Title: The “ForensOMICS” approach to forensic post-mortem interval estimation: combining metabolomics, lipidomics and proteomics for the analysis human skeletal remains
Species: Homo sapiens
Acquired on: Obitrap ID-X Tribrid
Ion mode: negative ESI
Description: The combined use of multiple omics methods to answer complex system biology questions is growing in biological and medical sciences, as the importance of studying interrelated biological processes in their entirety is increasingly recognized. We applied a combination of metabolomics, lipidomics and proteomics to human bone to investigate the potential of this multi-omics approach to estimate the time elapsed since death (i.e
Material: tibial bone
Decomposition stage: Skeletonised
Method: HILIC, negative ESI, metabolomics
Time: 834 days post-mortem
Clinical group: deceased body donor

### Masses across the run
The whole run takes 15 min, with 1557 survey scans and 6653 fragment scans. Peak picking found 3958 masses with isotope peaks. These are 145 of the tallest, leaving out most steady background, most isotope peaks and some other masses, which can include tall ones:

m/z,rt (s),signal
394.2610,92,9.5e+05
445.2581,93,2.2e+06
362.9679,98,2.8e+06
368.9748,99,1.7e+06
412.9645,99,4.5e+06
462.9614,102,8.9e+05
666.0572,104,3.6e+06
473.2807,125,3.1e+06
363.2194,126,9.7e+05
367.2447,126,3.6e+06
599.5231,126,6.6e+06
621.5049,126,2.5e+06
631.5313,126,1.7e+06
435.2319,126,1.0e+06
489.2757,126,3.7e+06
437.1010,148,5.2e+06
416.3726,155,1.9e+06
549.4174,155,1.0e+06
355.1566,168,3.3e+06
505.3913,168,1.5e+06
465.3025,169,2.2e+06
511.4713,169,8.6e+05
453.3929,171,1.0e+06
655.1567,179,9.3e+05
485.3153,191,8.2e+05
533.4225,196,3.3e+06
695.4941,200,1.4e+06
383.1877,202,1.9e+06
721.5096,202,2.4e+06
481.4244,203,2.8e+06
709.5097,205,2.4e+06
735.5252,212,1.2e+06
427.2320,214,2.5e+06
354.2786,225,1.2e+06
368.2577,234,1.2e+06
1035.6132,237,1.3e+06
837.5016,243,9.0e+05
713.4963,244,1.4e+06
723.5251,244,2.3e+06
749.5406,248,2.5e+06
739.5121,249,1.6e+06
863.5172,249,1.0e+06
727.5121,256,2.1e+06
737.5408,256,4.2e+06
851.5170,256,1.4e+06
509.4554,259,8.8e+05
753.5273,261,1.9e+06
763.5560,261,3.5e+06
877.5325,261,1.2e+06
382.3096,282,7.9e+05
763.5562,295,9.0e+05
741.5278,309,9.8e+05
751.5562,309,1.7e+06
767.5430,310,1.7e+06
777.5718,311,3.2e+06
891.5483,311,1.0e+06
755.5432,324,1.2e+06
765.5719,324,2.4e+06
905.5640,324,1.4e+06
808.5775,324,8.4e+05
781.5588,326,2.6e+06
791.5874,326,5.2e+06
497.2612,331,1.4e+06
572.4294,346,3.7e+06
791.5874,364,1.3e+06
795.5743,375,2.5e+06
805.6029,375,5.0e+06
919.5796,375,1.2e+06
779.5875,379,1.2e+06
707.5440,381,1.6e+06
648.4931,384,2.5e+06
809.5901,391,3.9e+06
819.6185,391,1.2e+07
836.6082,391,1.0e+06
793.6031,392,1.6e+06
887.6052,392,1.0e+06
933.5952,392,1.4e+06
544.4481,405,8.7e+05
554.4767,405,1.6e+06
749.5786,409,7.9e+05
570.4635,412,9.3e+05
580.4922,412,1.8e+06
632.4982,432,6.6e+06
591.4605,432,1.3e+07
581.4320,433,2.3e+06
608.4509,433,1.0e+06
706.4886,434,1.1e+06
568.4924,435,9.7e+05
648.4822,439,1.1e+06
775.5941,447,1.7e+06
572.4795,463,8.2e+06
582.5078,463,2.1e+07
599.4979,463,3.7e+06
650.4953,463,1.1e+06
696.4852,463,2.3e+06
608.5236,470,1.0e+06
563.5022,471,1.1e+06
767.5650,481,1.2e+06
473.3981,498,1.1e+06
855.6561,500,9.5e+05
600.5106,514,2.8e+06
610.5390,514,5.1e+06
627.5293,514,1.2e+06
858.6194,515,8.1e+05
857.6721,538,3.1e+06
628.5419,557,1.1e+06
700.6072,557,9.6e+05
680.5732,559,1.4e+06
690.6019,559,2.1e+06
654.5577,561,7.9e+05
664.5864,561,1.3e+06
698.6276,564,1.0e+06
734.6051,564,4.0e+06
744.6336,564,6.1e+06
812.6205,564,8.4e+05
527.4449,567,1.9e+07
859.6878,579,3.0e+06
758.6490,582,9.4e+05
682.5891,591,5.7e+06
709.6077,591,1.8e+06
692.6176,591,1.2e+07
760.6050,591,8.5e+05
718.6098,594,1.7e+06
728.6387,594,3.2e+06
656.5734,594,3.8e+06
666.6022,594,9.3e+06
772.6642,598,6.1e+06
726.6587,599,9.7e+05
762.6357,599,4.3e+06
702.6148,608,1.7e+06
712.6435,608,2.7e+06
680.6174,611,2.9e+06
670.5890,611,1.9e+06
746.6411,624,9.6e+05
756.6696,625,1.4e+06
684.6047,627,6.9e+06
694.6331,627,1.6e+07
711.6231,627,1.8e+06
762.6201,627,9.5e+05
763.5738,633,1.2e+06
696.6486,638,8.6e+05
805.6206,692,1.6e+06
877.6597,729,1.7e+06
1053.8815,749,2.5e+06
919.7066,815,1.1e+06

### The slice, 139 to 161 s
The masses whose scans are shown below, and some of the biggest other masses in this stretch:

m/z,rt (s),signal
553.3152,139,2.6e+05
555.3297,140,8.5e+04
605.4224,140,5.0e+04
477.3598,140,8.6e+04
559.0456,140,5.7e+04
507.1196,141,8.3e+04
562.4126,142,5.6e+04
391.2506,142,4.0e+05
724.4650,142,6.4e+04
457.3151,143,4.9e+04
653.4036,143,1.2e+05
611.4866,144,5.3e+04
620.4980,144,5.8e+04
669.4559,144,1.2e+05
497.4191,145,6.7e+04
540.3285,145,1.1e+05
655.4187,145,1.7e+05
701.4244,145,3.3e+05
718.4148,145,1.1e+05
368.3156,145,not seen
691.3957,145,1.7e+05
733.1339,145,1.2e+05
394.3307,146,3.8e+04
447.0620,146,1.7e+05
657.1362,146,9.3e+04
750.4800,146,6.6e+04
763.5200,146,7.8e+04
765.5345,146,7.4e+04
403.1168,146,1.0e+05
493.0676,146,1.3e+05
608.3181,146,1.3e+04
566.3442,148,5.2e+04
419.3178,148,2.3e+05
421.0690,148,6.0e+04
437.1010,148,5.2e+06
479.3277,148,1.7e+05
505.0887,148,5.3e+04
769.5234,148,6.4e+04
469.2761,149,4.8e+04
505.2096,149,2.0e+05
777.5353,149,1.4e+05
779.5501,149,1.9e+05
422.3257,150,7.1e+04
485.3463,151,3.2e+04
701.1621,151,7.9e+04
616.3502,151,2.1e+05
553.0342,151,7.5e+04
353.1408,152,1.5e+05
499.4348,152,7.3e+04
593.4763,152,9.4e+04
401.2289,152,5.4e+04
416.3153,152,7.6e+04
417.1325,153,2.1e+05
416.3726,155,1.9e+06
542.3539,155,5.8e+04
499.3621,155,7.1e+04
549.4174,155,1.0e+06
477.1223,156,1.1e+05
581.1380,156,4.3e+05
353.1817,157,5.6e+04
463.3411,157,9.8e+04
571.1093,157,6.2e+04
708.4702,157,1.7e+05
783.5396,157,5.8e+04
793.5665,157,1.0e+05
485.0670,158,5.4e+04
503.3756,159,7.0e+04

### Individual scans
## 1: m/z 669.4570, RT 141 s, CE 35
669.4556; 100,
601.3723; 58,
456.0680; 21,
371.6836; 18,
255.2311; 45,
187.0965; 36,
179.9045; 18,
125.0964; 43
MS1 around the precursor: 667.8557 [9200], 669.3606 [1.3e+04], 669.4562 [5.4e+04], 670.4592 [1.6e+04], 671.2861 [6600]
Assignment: Composition C37H65O10-; not identified further. Likely class: Glycerolipids. A better scan would help confirm this.
Fragment ions: 669.4556: C37H65O10- precursor; 255.2311: C16H31O2-; 187.0965: C9H15O4-; 125.0964: C8H13O-

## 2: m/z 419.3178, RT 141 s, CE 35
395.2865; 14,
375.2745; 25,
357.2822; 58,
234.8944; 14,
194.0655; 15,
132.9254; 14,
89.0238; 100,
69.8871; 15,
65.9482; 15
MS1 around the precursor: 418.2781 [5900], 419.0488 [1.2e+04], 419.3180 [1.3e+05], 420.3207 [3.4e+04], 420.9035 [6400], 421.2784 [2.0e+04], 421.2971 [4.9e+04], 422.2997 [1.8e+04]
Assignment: Tentative composition C24H44NaO4-. This ion alone may not settle the call.

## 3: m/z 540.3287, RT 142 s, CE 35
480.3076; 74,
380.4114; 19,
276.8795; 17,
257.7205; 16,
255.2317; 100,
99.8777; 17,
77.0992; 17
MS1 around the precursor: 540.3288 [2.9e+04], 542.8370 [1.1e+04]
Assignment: [M+HCOO]- of LPC 16:0, C24H50NO7P (rule-based lipid annotation). Branching and the place of the chain on the backbone are not determined.
Fragment ions: 480.3076: C23H47NO7P-; 255.2317: C16H31O2-

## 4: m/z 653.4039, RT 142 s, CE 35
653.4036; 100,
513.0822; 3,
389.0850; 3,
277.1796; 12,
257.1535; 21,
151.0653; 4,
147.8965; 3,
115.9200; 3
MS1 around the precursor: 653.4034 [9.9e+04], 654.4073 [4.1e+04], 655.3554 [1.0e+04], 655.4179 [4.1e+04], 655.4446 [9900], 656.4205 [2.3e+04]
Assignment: Ion C39H57O8-, likely [M-H]- of C39H58O8; structure open. A better scan would help confirm this.
Possible structures for C39H58O8 [M-H]- (probability): CC(C)(C)c1cc(C=CC(=O)OCC(CO)(CO)COC(=O)CCc2cc(C(C)(C)C)c(O)c(C(C)(C)C)c2)cc(C(C)(C)C)c1O (in silico), p=15%; something else, p=85%
Fragment ions: 653.4036: C39H57O8- precursor; 277.1796: C17H25O3-; 257.1535: C17H21O2-

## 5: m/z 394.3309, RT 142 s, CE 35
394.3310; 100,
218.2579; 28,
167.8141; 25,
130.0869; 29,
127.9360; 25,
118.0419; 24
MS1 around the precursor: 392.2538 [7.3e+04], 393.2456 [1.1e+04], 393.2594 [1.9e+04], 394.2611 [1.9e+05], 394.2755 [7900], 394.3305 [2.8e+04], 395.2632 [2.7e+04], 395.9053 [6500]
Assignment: Composition C24H44NO3-; not identified further. A better scan would help confirm this. The spectrum may be mixed.

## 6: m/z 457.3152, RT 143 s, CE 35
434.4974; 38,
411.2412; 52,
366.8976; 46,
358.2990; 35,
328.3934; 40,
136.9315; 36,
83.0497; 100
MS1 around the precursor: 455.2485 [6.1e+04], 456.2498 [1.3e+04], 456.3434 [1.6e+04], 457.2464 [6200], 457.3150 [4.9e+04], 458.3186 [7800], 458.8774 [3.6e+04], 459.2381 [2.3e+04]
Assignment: Composition C25H45O7-; not identified further. A better scan would help confirm this. Much of the strong signal is not assigned to this ion.

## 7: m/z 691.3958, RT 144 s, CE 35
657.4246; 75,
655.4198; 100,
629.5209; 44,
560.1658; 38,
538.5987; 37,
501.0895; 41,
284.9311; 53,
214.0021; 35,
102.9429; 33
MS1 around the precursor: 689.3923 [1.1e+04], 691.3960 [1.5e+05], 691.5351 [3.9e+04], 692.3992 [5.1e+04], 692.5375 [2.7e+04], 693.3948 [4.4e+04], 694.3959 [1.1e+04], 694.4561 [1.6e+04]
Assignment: Composition C39H60ClO8-; not identified further. This ion alone may not settle the call. Much of the strong signal is not assigned to this ion.

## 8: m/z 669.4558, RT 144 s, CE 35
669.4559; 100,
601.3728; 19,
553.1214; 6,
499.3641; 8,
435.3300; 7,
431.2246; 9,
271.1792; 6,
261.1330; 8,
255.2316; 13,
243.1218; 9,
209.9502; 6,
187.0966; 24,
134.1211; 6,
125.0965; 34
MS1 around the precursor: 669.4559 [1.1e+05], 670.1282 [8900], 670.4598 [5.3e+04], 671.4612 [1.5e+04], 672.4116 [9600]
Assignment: Tentative composition C37H65O10-.
Fragment ions: 669.4559: C37H65O10- precursor; 499.3641: C28H51O7-; 435.3300: C23H47O7-; 431.2246: C21H35O9-; 261.1330: C12H21O6-; 255.2316: C16H31O2-; 243.1218: C12H19O5-; 187.0966: C9H15O4-; 125.0965: C8H13O-

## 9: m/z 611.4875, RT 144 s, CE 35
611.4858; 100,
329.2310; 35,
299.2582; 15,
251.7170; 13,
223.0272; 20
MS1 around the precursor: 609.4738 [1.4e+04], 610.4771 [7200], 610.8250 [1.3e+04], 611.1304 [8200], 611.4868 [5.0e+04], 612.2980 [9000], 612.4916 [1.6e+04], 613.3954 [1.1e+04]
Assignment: Ion C36H67O7-, likely [M-H]- of C36H68O7; structure open. A better scan would help confirm this.
Fragment ions: 611.4858: C36H67O7- precursor; 329.2310: C18H33O5-; 299.2582: C18H35O3-

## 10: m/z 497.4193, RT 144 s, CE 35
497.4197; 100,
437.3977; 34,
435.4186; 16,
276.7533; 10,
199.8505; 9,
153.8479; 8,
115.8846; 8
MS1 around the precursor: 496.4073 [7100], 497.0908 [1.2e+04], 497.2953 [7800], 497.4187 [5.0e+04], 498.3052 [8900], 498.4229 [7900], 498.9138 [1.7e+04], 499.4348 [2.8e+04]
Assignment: Tentative composition C30H57O5-.
Fragment ions: 497.4197: C30H57O5- precursor; 437.3977: C28H53O3-; 435.4186: C29H55O2-

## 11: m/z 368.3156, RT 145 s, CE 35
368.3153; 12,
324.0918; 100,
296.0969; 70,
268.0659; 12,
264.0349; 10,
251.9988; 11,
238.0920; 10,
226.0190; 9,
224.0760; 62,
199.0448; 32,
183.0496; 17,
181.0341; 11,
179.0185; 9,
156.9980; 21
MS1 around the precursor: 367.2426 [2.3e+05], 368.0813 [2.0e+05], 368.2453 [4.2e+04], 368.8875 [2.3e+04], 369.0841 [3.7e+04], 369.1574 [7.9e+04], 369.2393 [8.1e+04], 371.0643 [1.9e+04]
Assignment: Tentative composition C22H42NO3-. A better scan would help confirm this. Much of the strong signal is not assigned to this ion.

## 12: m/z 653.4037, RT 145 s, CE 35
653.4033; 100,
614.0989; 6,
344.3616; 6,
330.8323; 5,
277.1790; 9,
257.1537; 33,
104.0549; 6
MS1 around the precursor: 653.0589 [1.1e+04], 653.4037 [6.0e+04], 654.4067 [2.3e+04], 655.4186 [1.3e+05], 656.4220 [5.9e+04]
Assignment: Ion C39H57O8-, likely [M-H]- of C39H58O8; structure open. A better scan would help confirm this.
Possible structures for C39H58O8 [M-H]- (probability): CC(C)(C)c1cc(C=CC(=O)OCC(CO)(CO)COC(=O)CCc2cc(C(C)(C)C)c(O)c(C(C)(C)C)c2)cc(C(C)(C)C)c1O (in silico), p=15%; something else, p=85%
Fragment ions: 653.4033: C39H57O8- precursor; 277.1790: C17H25O3-; 257.1537: C17H21O2-

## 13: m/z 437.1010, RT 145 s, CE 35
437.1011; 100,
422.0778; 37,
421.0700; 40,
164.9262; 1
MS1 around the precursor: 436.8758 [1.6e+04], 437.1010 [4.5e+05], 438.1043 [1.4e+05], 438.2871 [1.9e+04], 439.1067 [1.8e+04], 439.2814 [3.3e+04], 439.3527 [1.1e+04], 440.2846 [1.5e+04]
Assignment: Tentative formulas, best first: C19H21N2O8S-, score 0.22. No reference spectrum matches.

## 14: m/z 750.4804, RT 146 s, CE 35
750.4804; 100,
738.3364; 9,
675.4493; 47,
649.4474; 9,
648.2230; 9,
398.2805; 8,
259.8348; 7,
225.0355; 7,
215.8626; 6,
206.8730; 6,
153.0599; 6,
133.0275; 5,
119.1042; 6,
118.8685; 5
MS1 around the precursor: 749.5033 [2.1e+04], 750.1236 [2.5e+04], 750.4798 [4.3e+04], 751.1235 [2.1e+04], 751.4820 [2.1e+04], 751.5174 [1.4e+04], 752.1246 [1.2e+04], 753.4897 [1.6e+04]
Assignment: Losses from the precursor: C2H5NO2 to 675.4493. Tentative formulas, best first: C38H72NO11S-, score 0.15. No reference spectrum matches. The spectrum may be mixed.

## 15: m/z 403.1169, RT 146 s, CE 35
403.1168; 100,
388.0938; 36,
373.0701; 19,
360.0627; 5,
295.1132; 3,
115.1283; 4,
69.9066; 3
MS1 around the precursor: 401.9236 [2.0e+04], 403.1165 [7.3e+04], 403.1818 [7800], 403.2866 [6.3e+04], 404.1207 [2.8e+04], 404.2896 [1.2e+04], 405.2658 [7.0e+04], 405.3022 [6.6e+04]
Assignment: Tentative formulas, best first: C24H19O6-, score 0.31. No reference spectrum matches.

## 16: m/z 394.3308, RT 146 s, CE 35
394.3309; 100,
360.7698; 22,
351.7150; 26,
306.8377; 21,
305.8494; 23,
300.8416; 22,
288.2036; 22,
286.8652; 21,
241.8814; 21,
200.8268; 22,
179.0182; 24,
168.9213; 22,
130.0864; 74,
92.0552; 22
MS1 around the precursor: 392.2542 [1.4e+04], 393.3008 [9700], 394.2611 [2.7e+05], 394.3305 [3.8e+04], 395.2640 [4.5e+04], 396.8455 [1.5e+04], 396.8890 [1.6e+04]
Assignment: Composition C24H44NO3-; not identified further. A better scan would help confirm this. Much of the strong signal is not assigned to this ion. The spectrum may be mixed.

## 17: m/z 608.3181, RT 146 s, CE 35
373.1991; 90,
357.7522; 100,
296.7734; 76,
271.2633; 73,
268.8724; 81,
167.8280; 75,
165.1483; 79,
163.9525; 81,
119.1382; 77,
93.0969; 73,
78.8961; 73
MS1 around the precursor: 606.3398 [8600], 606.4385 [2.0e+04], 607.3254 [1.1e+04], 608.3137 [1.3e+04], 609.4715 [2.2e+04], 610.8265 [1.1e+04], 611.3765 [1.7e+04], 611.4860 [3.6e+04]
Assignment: Composition C26H52NNaO11P-; not identified further. This ion alone may not settle the call. Much of the strong signal is not assigned to this ion.

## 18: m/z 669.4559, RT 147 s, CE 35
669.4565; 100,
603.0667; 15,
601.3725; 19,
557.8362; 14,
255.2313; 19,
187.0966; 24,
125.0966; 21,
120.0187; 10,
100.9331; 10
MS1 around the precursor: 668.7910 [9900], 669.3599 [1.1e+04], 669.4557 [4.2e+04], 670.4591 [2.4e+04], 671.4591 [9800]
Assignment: Composition C37H65O10-; not identified further. A better scan would help confirm this.

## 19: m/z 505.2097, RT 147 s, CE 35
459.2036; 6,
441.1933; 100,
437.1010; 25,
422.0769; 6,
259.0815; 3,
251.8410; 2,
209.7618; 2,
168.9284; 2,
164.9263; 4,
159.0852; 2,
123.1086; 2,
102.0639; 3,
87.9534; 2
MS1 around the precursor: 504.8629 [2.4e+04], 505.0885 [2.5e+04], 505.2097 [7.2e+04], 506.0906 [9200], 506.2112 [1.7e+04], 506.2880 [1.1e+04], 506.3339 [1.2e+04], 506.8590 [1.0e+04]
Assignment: Losses from the precursor: CH2O2 + H2O to 441.1933. Tentative formulas, best first: C23H37O10S-, score 0.43; C26H33O10-, score 0.33. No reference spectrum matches.

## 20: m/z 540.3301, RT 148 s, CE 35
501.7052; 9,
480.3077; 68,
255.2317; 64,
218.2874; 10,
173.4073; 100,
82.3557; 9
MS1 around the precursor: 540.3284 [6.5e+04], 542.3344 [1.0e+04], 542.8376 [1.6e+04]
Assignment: Composition C25H51NO9P-; not identified further. Likely class: Glycerophospholipids.
Fragment ions: 480.3077: C23H47NO7P-; 255.2317: C16H31O2-

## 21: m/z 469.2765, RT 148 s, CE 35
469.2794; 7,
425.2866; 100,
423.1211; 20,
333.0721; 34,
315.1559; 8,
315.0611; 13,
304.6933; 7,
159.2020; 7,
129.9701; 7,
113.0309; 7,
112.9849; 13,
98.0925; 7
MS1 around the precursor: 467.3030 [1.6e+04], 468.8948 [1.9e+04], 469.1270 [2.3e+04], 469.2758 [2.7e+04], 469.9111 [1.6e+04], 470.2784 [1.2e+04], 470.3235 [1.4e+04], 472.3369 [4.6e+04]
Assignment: Tentative composition C23H40F3O6-. This ion alone may not settle the call. The spectrum may be mixed.
Fragment ions: 469.2794: C23H40F3O6- precursor; 425.2866: C22H40F3O4-; 112.9849: C2F3O2-

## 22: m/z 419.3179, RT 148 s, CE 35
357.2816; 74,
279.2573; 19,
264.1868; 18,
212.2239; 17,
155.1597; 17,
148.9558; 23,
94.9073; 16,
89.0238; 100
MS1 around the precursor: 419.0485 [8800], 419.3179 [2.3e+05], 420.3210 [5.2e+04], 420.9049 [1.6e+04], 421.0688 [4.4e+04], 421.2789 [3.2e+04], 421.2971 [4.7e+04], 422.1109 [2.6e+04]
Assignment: Tentative composition C24H44NaO4-. This ion alone may not settle the call.

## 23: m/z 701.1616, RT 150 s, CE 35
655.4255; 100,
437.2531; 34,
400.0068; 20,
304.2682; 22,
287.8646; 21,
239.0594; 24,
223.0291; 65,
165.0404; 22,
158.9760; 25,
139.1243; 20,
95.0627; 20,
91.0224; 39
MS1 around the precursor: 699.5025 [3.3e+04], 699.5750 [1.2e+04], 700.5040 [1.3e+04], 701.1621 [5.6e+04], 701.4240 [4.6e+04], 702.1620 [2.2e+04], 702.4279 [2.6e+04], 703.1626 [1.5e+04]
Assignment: No formula scored well. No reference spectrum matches.

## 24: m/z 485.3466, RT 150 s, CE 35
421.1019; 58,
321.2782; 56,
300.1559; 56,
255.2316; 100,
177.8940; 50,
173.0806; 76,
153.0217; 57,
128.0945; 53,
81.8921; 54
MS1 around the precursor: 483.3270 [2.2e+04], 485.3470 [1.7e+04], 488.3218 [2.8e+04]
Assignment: Ion C27H49O7-, likely [M-H]- of C27H50O7; structure open. Likely class: Glycerolipids. A better scan would help confirm this.
Fragment ions: 321.2782: C21H37O2-; 255.2316: C16H31O2-; 173.0806: C8H13O4-

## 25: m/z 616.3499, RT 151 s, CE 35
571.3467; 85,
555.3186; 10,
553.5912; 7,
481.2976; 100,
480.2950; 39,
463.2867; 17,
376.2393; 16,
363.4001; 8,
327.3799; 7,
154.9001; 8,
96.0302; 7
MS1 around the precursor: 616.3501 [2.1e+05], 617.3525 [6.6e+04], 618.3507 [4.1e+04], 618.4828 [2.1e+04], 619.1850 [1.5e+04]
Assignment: Tentative formulas, best first: C34H50NO9-, score 0.27; C27H55NO12P-, score 0.15. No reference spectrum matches.

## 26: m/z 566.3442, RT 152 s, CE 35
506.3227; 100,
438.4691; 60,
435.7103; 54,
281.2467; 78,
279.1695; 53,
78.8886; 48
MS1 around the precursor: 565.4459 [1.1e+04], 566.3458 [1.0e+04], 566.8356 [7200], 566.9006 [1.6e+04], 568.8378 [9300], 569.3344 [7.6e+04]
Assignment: A weak lead: LPC 18:1, C26H52NO7P, [M+HCOO]-. The spectrum may be mixed.
Fragment ions: 506.3227: C25H49NO7P-; 281.2467: C18H33O2-; 279.1695: C13H28O4P-

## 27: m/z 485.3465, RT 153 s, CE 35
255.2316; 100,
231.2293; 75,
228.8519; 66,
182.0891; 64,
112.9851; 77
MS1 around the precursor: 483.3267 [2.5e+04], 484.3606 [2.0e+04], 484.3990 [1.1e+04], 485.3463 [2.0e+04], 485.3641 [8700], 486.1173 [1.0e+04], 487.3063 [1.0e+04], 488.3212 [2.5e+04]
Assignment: Composition C27H49O7-; not identified further. A better scan would help confirm this. Much of the strong signal is not assigned to this ion.

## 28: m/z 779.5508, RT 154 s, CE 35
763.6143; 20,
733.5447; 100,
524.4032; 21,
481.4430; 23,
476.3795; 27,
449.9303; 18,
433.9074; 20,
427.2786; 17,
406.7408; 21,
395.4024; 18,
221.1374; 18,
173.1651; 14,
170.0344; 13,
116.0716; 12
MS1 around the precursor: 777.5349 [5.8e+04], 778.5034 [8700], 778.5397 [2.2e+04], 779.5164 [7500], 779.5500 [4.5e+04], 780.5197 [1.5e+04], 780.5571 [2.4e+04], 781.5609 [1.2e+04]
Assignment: Losses from the precursor: CH2O2 to 733.5447. No formula scored well. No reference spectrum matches.

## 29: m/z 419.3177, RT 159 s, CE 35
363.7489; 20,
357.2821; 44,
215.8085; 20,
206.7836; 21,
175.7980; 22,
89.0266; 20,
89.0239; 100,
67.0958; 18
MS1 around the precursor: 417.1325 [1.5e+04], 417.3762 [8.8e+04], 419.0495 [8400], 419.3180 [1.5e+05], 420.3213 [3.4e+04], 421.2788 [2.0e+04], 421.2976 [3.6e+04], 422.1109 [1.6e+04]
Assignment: Tentative composition C26H43O4-. This ion alone may not settle the call.

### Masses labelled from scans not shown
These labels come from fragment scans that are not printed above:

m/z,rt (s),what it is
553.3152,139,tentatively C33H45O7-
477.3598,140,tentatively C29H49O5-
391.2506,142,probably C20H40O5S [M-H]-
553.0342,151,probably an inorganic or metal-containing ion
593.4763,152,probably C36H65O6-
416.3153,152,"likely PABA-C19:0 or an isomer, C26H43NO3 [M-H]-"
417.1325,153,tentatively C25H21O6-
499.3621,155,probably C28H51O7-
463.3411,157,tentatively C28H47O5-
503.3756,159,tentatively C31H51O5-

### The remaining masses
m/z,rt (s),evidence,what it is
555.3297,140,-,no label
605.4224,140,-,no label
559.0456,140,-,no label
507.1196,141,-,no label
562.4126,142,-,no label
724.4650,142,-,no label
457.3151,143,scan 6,probably C25H45O7- (the spectrum may be mixed)
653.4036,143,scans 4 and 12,probably C39H58O8 [M-H]-
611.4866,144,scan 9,probably C36H68O7 [M-H]-
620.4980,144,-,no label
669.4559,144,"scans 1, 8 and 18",probably C37H65O10-
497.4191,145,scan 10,tentatively C30H57O5-
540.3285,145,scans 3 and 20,"LPC 16:0, C24H50NO7P [M+HCOO]-"
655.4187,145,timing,probably [M-H]- of the molecule that gives 691.3957 (C39H60O8)
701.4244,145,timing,probably [M+HCOO]- of the molecule that gives 691.3957 (C39H60O8)
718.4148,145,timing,probably [M+NO3]- of the molecule that gives 691.3957 (C39H60O8)
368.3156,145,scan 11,"tentatively C22H42NO3- (the spectrum may be mixed) (not in the survey scan, so doubtful)"
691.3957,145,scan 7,"probably C39H60ClO8- (the spectrum may be mixed), which with 655.4187, 701.4244 and 718.4148 fits [M+Cl]- of C39H60O8"
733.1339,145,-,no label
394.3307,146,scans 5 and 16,probably C24H44NO3- (the spectrum may be mixed)
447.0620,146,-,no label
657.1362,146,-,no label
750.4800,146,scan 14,no label
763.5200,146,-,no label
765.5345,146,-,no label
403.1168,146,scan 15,no label
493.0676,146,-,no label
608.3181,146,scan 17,probably C26H52NNaO11P- (the spectrum may be mixed)
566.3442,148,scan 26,"tentatively LPC 18:1, C26H52NO7P [M+HCOO]- (the spectrum may be mixed)"
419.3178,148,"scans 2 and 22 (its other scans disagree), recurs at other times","tentatively C24H44NaO4- (perhaps background, or a peak's tail)"
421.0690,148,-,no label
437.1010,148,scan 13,no label
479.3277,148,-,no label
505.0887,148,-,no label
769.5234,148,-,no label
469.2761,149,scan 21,tentatively C23H40F3O6- (the spectrum may be mixed)
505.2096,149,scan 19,no label
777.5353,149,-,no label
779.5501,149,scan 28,no label
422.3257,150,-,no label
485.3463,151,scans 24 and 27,probably C27H50O7 [M-H]-
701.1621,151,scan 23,no label
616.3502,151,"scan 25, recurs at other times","no label (perhaps background, or a peak's tail)"
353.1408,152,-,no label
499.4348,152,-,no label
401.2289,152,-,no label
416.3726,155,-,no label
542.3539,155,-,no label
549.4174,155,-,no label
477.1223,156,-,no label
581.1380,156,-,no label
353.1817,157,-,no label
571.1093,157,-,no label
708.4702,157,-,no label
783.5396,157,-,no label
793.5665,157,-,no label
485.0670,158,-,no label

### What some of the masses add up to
- At 145 s, 4 masses probably come from one molecule, C39H60O8: 691.3957 [M+Cl]-, 655.4187 [M-H]-, 701.4244 [M+HCOO]- and 718.4148 [M+NO3]-.